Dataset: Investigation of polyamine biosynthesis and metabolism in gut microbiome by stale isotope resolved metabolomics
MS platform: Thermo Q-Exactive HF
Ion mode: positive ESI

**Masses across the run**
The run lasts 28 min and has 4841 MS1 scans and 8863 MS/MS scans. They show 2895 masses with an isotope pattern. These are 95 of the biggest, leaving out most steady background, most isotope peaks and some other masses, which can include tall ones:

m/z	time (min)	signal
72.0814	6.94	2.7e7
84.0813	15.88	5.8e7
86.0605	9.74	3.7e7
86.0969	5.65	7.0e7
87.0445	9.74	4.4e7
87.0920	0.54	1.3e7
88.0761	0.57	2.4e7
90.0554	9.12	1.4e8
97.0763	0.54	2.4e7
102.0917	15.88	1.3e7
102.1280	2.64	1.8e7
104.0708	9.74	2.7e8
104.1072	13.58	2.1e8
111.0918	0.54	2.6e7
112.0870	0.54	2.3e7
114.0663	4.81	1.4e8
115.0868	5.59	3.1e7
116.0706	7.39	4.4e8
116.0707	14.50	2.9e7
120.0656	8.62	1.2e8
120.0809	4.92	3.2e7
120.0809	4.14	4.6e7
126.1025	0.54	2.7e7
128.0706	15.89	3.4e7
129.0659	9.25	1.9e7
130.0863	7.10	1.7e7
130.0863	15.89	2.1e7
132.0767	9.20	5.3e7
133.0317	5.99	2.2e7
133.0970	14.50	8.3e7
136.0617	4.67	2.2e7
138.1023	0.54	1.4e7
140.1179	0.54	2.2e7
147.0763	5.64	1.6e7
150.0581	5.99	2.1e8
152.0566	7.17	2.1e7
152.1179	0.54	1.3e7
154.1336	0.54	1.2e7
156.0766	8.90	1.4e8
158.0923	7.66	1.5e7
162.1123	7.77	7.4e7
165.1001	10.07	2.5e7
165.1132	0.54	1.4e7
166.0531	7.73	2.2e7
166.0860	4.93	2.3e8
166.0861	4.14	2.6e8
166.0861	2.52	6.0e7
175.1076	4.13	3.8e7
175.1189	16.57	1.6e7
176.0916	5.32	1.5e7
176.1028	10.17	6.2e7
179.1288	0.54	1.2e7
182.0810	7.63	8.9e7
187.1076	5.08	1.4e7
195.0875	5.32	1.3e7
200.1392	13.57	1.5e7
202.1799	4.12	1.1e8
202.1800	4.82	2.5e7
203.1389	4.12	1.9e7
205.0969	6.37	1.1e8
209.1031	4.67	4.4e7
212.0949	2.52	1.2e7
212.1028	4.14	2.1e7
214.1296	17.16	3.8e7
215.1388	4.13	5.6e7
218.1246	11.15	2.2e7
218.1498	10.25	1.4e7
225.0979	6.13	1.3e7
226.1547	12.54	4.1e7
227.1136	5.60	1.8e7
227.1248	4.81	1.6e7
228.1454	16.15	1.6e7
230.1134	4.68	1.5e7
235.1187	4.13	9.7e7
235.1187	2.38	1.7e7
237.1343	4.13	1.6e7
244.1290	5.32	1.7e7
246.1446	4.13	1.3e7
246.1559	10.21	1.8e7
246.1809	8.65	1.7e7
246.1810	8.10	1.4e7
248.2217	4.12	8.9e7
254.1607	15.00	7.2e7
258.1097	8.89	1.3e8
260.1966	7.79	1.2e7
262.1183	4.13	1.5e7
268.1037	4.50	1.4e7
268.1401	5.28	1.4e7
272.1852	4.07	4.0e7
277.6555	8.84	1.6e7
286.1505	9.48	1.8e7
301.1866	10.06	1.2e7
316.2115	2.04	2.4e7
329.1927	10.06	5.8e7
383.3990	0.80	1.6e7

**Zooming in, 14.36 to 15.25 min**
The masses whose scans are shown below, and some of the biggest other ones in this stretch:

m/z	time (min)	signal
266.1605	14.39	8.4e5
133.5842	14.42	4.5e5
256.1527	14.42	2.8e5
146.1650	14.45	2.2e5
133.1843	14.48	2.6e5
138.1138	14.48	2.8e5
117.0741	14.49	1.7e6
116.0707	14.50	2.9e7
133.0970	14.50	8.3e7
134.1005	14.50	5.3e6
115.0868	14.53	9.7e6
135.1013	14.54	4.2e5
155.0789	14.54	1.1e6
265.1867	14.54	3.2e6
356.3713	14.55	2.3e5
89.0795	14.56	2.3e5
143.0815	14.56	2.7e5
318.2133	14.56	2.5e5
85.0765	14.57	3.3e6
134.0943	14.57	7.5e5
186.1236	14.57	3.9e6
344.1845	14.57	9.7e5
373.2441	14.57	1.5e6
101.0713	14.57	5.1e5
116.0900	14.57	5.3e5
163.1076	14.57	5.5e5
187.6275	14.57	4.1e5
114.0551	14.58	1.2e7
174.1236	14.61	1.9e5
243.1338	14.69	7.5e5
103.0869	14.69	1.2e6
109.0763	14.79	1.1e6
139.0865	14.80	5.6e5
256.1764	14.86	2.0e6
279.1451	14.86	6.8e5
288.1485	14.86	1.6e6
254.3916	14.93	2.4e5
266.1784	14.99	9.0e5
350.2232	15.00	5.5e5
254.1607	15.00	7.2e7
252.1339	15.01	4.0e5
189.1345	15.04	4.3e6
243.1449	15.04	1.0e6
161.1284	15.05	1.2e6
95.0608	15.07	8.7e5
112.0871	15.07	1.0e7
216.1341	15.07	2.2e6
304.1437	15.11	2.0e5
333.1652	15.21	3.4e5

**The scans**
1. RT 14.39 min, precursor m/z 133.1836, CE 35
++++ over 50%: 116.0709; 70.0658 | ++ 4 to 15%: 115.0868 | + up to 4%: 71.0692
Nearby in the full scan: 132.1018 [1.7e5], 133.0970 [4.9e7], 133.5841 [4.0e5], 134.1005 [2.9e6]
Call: No confident match or formula. The spectrum may be mixed.

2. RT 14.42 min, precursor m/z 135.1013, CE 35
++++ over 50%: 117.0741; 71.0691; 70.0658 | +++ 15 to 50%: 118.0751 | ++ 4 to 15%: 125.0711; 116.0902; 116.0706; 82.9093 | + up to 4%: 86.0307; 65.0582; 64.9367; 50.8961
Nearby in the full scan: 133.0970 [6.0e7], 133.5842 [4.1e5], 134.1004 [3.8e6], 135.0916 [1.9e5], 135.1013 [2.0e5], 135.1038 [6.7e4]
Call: Fragments with one fitting formula: 70.0658 C4H8N+. The spectrum may be mixed.

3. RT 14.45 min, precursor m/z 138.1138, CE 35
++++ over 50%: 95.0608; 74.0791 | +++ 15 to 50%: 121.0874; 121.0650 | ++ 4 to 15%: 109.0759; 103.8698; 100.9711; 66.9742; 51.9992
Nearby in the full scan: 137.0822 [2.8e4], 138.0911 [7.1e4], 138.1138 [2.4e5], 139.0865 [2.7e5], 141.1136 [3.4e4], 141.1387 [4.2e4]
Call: Neutral losses: NH3 to 121.0874. Fragments with one fitting formula: 109.0759 C6H9N2+, 95.0608 C5H7N2+.

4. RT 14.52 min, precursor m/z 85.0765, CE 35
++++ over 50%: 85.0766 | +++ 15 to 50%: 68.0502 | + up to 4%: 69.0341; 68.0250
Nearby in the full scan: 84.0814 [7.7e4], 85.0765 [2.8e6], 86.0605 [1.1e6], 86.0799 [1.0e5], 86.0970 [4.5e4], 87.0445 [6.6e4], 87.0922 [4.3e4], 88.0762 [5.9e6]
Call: C4H9N2+; most likely C4H8N2 as [M+H]+. No structure assigned. Confidence 0.84.
Fragment ions:
68.0502 = C4H6N+ (NH3 lost)
85.0766 = C4H9N2+ (precursor)

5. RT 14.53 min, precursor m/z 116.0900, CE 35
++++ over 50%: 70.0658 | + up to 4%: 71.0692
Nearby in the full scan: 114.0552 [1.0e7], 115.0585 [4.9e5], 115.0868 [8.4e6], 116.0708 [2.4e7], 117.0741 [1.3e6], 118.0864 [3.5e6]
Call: C5H11N2O+; most likely C5H10N2O as [M+H]+. No structure assigned. What was isolated is the M+1 isotope of that ion. Confidence 0.85. The spectrum may be mixed.

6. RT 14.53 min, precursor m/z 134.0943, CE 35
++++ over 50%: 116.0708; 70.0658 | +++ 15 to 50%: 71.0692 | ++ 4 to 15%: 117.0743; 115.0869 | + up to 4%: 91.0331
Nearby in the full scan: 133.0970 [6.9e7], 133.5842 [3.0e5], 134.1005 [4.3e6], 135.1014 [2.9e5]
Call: Fragments with one fitting formula: 70.0658 C4H8N+. The spectrum may be mixed.

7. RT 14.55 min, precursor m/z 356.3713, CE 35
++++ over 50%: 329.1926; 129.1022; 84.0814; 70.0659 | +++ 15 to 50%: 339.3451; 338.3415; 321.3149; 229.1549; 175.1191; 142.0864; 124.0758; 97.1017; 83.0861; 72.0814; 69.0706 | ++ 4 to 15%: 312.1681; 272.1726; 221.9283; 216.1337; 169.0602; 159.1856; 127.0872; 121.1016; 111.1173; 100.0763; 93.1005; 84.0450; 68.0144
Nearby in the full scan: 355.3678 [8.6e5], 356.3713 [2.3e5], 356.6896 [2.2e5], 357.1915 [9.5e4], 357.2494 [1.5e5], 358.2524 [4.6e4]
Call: A weak lead: FA 22:1 amide, C22H43NO, [M+NH4]+. What was isolated is the M+1 isotope of that ion. Confidence 0.79.

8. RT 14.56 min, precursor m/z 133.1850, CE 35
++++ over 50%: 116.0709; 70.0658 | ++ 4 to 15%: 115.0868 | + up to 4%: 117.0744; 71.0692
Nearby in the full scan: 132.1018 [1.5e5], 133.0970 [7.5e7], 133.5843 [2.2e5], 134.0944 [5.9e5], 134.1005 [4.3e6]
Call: Unassigned. The spectrum may be mixed.

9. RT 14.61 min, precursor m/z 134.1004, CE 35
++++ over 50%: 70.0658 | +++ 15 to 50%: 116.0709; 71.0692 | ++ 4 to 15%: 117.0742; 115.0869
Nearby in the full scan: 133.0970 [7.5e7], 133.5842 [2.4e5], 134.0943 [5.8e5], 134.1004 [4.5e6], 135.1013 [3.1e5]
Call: [M+H]+ of C5H12N2O2, probably Ornithine, NCCCC(N)C(=O)O. What was isolated is the M+1 isotope of that ion. Confidence 0.77.

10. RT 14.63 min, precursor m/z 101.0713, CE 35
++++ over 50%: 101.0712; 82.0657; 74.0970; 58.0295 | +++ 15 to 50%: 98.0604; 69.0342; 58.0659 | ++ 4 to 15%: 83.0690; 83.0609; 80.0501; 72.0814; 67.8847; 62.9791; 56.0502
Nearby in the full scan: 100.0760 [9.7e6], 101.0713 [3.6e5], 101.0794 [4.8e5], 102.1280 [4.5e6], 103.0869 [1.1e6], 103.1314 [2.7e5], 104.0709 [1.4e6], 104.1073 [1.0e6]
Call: Ion formula probably C4H9N2O+. The spectrum may be mixed.

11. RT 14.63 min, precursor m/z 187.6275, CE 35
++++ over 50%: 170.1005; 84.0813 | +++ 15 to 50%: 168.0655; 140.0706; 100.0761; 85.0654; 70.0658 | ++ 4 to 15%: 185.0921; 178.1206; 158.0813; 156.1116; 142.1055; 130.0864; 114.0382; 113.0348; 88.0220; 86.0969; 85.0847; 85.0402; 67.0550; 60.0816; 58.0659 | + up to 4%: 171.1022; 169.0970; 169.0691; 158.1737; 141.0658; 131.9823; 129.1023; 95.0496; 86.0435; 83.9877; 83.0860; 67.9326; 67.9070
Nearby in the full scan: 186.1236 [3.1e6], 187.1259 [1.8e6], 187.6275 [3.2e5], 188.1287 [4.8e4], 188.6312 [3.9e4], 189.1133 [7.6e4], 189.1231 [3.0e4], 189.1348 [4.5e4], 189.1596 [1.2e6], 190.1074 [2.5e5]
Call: Not annotated. The spectrum may be mixed.

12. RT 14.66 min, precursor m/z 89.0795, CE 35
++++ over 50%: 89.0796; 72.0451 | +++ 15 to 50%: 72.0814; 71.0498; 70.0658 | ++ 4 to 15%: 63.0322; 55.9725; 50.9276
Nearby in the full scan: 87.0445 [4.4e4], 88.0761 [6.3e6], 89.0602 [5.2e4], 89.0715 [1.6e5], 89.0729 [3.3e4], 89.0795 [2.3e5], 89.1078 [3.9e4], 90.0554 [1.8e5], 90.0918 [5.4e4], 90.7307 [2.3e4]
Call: Unassigned. The spectrum may be mixed.

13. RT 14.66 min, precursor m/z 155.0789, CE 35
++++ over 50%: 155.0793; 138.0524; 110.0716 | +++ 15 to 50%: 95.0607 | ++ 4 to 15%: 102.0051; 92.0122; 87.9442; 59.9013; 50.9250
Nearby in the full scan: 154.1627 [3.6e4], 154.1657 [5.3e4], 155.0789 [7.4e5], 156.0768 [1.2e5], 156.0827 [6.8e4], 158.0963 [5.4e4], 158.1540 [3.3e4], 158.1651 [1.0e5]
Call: Ion formula C5H12N2NaO2+; adduct and structure open. This scan alone may not settle the call.

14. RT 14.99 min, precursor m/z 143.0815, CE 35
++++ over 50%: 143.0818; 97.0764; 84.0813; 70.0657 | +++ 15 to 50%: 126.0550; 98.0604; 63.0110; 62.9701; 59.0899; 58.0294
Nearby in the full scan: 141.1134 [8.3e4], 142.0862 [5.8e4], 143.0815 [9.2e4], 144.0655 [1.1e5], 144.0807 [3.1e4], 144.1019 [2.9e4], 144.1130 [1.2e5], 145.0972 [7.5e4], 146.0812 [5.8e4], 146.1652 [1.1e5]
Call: Ion formula C6H11N2O2+; adduct and structure open. Confidence 0.98.
Fragment ions:
58.0294 = C2H4NO+ (C4H7NO lost)
63.0110 = C4HN+•
70.0657 = C4H8N+ (C2H3NO2 lost)
84.0813 = C5H10N+ (CHNO2 lost)
97.0764 = C5H9N2+ (CH2O2 lost)
98.0604 = C5H8NO+ (CH3NO lost)
126.0550 = C6H8NO2+ (NH3 lost)
143.0818 = C6H11N2O2+ (precursor)
Structure candidates, most likely first:
2-amino-6-nitrosohexanoic acid, NC(CCCCN=O)C(=O)O as [M+H-H2O]+: 24%
2-amino-5-formamidopentanoic acid, NC(CCCNC=O)C(=O)O as [M+H-H2O]+: 3%
4-aminoazepane-2,3-dione, NC1CCCNC(=O)C1=O as [M+H]+: 3%
none of these: 70%

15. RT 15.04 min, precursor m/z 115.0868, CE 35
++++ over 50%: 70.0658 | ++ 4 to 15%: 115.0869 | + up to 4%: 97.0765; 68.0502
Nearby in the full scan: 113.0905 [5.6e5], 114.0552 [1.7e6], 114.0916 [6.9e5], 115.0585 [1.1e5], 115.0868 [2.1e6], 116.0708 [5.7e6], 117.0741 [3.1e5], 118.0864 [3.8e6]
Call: C5H11N2O+; most likely C5H10N2O as [M+H]+. No structure assigned. Confidence 0.92.
Fragment ions:
70.0658 = C4H8N+ (CH3NO lost)
115.0869 = C5H11N2O+ (precursor)
Structure candidates, most likely first:
3-aminopiperidin-2-one, NC1CCCNC1=O as [M+H]+: 23%
Ornithine, NCCCC(N)C(=O)O as [M+H-H2O]+: 18%
prolinamide, NC(=O)C1CCCN1 as [M+H]+: 11%
none of these: 48%

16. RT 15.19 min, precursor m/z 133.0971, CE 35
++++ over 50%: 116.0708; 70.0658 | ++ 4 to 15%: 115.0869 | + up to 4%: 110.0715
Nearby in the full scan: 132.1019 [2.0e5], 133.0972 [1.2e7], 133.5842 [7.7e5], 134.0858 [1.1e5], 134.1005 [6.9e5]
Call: This mass peaks at the same time as that of scan 13, and the two masses fit one molecule, C5H12N2O2, as [M+Na]+ there and [M+H]+ here. [M+H]+ of C5H12N2O2, probably Ornithine, NCCCC(N)C(=O)O. Confidence 0.83.
Fragment ions:
70.0658 = C4H8N+ (CH5NO2 lost)
115.0869 = C5H11N2O+ (H2O lost)
116.0708 = C5H10NO2+ (NH3 lost)
Structure candidates for C5H12N2O2 [M+H]+, most likely first:
Ornithine, NCCCC(N)C(=O)O: 83%
none of these: 17%

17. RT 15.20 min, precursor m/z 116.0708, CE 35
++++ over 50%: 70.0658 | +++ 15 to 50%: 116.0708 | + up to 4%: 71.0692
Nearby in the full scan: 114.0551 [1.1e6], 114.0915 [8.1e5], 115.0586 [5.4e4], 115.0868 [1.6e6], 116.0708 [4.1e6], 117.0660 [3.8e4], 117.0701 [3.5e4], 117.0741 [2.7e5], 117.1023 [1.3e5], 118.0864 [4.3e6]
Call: Comes out with scan 16, and together they fit one molecule, C5H12N2O2, as [M+H]+ there and [M+H-NH3]+ here. From this scan alone: [M+H]+ of C5H9NO2; probably Proline, O=C(O)C1CCCN1 or a near isomer. Confidence 0.85.
Fragment ions:
70.0658 = C4H8N+ (CH2O2 lost)
116.0708 = C5H10NO2+ (precursor)
Structure candidates for C5H9NO2 [M+H]+, most likely first:
Proline, O=C(O)C1CCCN1: 23%
none of these: 77%

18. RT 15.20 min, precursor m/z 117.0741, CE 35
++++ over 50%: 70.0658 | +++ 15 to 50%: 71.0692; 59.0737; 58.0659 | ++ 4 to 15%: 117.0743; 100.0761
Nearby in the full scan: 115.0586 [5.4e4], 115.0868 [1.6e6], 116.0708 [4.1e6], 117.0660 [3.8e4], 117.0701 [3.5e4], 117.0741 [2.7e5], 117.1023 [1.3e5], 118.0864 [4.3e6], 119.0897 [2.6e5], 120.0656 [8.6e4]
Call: [M+H]+ of C5H9NO2, probably Proline, O=C(O)C1CCCN1. Confidence 0.82. Likely class: Carboxylic acids and derivatives. What was isolated is the M+1 isotope of that ion.

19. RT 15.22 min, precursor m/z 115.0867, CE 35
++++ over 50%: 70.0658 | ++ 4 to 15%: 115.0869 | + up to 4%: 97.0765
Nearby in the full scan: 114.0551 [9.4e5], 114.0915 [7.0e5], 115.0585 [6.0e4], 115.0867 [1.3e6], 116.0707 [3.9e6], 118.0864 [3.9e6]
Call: Comes out with scan 16, and together they fit one molecule, C5H12N2O2, as [M+H]+ there and [M+H-H2O]+ here. The ion is then C5H11N2O+.
Fragment ions:
70.0658 = C4H8N+ (CH3NO lost)
115.0869 = C5H11N2O+ (precursor)
Structure candidates, most likely first:
3-aminopiperidin-2-one, NC1CCCNC1=O as [M+H]+: 23%
Ornithine, NCCCC(N)C(=O)O as [M+H-H2O]+: 18%
prolinamide, NC(=O)C1CCCN1 as [M+H]+: 11%
none of these: 48%

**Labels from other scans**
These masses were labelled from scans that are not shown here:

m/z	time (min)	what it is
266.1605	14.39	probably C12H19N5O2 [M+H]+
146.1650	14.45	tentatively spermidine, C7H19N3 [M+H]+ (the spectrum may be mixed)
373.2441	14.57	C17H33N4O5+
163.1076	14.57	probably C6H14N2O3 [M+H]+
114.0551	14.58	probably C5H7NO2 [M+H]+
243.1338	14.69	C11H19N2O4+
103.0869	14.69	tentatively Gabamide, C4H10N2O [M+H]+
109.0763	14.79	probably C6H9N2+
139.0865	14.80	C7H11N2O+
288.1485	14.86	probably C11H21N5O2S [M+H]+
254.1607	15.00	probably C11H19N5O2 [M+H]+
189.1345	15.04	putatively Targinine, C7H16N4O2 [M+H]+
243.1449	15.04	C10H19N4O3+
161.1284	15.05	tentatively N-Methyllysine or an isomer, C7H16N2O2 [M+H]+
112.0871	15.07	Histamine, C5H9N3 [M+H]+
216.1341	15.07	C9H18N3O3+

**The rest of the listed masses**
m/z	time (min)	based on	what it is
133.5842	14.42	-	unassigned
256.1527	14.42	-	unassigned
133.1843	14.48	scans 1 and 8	unassigned
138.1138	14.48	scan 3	unassigned
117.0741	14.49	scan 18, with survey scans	probably an isotope peak of 116.0707
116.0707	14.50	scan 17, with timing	likely Proline or an isomer, C5H9NO2 [M+H]+, though it may just be [M+H-NH3]+ of the molecule that gives 133.0970 (likely Ornithine)
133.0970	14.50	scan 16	likely Ornithine, C5H12N2O2 [M+H]+
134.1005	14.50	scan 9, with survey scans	probably an isotope peak of 133.0970
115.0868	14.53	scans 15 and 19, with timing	probably [M+H-H2O]+ of the molecule that gives 133.0970 (likely Ornithine)
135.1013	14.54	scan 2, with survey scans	probably an isotope peak of 133.0970
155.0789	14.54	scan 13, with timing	probably [M+Na]+ of the molecule that gives 133.0970 (likely Ornithine)
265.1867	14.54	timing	probably [2M+H]+ of the molecule that gives 133.0970 (likely Ornithine)
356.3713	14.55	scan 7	perhaps an isotope peak of C22H47N2O+
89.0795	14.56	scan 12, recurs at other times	unassigned (perhaps background, or a peak's tail)
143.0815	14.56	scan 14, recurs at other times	C6H11N2O2+ (perhaps background, or a peak's tail)
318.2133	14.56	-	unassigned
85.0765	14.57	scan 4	probably C4H8N2 [M+H]+
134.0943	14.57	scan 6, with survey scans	probably an isotope peak of 133.0970
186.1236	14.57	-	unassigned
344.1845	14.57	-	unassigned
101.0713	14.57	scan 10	tentatively C4H9N2O+ (the spectrum may be mixed)
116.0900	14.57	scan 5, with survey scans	probably an isotope peak of 115.0868
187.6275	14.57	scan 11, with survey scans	probably an isotope peak of 187.1259
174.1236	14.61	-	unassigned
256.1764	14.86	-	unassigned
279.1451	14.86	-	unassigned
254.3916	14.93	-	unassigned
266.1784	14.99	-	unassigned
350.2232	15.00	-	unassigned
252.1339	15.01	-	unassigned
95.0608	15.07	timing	probably [M+H-NH3]+ of the molecule that gives 112.0871 (Histamine)
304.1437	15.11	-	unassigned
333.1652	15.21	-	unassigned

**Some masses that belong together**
- At 14.50 min, 4 masses probably come from one molecule, likely Ornithine (C5H12N2O2): 133.0970 [M+H]+, 155.0789 [M+Na]+, 115.0868 [M+H-H2O]+ and 265.1867 [2M+H]+.
- At 15.07 min, 2 masses probably come from one molecule, Histamine (C5H9N3): 112.0871 [M+H]+ and 95.0608 [M+H-NH3]+.